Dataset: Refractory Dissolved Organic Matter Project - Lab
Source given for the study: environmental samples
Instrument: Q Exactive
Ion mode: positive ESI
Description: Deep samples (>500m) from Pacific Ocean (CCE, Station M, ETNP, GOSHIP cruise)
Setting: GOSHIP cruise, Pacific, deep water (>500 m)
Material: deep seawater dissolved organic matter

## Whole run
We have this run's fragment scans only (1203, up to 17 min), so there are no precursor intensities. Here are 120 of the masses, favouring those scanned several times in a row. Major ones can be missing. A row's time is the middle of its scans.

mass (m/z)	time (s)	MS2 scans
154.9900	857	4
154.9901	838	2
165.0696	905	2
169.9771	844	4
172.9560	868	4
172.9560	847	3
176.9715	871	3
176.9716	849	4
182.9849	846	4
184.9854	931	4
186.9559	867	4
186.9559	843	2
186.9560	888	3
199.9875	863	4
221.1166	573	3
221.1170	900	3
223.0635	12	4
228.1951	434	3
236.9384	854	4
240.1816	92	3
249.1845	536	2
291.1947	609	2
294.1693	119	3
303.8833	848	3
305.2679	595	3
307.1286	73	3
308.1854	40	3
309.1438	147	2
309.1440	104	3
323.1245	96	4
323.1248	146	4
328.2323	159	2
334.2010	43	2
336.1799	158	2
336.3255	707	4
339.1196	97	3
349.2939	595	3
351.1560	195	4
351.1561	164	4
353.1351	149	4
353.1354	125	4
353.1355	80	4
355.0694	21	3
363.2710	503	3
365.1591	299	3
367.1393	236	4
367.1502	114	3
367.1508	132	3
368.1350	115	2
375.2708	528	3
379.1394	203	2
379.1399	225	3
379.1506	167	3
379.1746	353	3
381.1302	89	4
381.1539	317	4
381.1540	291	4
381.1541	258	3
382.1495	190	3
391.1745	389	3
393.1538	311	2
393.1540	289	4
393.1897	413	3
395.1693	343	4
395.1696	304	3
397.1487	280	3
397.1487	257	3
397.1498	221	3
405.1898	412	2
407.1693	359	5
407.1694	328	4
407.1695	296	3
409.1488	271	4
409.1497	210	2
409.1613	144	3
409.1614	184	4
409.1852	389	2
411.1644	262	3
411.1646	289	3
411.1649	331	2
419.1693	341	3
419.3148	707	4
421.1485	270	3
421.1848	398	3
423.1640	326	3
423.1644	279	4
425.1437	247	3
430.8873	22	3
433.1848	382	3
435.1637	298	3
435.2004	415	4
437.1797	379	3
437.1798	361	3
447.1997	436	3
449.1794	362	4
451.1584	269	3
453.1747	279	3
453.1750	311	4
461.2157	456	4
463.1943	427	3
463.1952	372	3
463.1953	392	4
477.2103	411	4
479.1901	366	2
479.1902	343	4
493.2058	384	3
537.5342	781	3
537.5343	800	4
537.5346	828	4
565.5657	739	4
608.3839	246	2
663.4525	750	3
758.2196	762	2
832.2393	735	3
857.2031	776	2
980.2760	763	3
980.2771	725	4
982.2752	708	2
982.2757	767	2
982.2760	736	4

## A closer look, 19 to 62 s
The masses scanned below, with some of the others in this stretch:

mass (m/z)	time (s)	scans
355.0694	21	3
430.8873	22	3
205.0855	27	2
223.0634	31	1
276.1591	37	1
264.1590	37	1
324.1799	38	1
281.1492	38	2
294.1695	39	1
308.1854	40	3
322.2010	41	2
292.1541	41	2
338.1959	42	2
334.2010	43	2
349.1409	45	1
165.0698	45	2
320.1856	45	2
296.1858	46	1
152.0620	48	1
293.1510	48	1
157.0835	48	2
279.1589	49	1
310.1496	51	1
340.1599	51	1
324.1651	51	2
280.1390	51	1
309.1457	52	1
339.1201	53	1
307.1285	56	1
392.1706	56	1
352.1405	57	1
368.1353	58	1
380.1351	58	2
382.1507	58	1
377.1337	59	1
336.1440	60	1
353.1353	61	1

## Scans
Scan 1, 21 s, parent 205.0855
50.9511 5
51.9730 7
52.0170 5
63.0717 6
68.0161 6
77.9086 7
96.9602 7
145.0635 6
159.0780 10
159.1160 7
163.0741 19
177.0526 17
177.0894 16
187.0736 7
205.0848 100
Composition C12H13O3+; not identified further.

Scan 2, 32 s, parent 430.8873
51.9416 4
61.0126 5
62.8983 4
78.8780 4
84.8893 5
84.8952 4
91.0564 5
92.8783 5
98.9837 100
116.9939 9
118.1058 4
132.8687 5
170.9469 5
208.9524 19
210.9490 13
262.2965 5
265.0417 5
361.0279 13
Reads as inorganic or metal-containing ion.

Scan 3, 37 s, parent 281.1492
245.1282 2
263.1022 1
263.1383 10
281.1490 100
Best ion formula, uncertain: C14H21N2O4+.
Ranked candidates for C14H20N2O4 [M+H]+: O=C(O)CCCCCCCC(=O)Nc1ncccc1O (in silico): 0.06; CCC(C)C(N=Cc1c(CO)cnc(C)c1O)C(=O)O: 0.04; none of these: 0.90
Fragment ions: 281.1490 precursor; 263.1383 C14H19N2O3+; 245.1282 C14H17N2O2+

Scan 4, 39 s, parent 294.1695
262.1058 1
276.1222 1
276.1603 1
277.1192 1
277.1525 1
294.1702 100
Best ion formula, uncertain: C16H24NO4+. This ion alone may not settle the call.

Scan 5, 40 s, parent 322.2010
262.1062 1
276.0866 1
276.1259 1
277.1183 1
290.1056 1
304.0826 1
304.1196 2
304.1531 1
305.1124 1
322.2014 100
Best ion formula, uncertain: C18H28NO4+. This scan alone may not settle the call.

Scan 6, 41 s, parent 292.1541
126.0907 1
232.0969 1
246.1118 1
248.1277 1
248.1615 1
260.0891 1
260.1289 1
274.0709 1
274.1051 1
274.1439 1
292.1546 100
Best ion formula, uncertain: C16H22NO4+. This scan alone may not settle the call.

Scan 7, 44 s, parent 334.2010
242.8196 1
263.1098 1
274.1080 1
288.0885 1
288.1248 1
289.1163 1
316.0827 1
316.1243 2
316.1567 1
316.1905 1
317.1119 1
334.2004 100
Best ion formula, uncertain: C19H28NO4+. This scan alone may not settle the call.

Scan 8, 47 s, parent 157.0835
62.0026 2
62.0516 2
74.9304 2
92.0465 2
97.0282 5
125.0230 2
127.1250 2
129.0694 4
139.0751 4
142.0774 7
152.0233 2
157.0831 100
Small ions: 97.0282 C5H5O2+.

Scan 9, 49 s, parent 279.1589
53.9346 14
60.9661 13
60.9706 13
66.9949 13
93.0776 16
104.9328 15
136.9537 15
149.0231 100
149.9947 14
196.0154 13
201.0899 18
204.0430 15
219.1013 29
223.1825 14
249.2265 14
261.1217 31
Likely formula C16H22O4 ([M+H]+, ion C16H23O4+).

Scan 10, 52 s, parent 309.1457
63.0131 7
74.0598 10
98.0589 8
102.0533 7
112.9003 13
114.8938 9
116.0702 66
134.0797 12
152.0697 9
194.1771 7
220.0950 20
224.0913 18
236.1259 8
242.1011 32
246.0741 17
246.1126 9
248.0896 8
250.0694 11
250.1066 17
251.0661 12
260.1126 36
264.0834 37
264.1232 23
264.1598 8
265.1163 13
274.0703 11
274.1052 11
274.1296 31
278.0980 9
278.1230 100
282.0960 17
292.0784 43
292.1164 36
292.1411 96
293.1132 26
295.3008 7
Precursor loses CH3NO to 264.1232. Small ions: 116.0702 C5H10NO2+, 74.0598 C3H8NO+.

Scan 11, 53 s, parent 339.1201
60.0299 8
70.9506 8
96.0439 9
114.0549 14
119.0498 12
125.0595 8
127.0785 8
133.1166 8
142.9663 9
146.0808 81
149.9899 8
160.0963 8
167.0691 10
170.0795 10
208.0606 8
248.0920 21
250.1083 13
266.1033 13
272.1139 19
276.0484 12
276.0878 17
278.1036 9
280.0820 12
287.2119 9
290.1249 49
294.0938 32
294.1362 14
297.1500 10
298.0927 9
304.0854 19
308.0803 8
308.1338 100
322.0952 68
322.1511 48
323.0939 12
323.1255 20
Small ions: 160.0963 C7H14NO3+, 146.0808 C6H12NO3+, 125.0595 C7H9O2+, 114.0549 C5H8NO2+, 96.0439 C5H6NO+.

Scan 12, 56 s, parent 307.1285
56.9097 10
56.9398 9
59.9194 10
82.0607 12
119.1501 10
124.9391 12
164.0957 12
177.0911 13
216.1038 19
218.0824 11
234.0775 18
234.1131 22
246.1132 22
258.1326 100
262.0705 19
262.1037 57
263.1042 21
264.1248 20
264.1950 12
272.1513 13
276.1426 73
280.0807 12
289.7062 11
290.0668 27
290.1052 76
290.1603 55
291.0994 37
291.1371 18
Composition C15H19N2O5+; not identified further. This scan alone may not settle the call. Much of the strong signal is not assigned to this ion.

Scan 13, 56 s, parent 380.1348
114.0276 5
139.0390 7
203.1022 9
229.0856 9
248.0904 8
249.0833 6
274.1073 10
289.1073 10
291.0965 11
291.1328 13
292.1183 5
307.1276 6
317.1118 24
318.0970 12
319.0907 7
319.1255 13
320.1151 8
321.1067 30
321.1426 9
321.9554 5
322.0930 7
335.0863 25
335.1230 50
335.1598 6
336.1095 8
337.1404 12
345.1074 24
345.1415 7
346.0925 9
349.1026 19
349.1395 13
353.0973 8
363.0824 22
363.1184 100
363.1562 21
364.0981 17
Reads as metal adduct ion.

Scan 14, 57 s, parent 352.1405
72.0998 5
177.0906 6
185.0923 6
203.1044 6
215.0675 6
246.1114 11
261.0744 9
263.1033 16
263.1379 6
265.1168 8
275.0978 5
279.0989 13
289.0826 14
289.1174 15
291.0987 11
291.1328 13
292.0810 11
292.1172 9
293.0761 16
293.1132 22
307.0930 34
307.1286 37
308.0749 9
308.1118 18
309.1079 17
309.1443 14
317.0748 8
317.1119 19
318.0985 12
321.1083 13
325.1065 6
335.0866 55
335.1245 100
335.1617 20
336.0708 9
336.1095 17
Reads as metal adduct ion.

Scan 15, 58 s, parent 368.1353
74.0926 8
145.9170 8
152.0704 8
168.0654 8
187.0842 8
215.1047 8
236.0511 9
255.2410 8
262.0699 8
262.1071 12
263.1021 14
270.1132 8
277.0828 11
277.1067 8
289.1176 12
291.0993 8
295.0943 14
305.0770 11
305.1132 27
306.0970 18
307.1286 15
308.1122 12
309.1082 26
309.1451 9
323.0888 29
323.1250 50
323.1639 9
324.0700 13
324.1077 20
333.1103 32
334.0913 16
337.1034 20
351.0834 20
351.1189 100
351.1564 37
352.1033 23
Reads as metal adduct ion.

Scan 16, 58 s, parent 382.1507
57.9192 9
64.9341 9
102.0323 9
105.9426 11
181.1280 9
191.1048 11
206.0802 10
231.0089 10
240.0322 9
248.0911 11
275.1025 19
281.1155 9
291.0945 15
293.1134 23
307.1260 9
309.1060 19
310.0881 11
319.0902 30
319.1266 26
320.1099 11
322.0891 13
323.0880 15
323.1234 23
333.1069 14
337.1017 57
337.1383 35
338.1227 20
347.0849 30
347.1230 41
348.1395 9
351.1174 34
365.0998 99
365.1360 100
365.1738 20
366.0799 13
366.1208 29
Reads as metal adduct ion. This scan alone may not settle the call.

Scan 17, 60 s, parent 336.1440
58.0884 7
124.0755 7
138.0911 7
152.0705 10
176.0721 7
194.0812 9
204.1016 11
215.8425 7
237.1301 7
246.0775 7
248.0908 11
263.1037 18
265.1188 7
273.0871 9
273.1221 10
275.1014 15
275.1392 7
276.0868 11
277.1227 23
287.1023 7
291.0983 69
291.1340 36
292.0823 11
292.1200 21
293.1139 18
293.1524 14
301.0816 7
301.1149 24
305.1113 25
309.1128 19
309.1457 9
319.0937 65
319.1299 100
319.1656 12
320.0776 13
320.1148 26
Precursor loses C5H8O4 to 204.1016. Small ions: 152.0705 C8H10NO2+, 138.0911 C8H12NO+, 124.0755 C7H10NO+.

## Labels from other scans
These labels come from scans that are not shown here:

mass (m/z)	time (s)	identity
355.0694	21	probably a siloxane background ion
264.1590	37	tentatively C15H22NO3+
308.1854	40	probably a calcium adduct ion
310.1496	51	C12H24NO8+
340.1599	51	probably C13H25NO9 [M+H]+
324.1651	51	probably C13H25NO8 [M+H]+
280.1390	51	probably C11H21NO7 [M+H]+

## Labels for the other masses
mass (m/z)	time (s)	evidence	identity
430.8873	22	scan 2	probably an inorganic or metal-containing ion
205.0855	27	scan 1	probably C12H13O3+
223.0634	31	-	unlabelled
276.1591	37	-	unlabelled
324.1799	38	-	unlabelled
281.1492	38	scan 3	tentatively C14H21N2O4+
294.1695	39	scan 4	tentatively C16H24NO4+
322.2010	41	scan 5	tentatively C18H28NO4+
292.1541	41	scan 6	tentatively C16H22NO4+
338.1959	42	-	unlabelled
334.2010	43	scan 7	tentatively C19H28NO4+
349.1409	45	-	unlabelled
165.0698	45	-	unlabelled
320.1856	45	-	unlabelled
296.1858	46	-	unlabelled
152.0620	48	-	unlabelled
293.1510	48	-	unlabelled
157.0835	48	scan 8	unlabelled
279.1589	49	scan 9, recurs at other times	probably C16H22O4 [M+H]+ (perhaps background, or a peak's tail)
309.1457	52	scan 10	unlabelled
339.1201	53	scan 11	unlabelled
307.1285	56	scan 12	probably C15H19N2O5+ (the spectrum may be mixed)
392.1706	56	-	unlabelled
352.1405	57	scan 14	probably a metal adduct ion
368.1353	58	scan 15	probably a metal adduct ion
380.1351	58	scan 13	probably a metal adduct ion
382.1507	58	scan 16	probably a metal adduct ion
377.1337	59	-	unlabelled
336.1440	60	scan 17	unlabelled
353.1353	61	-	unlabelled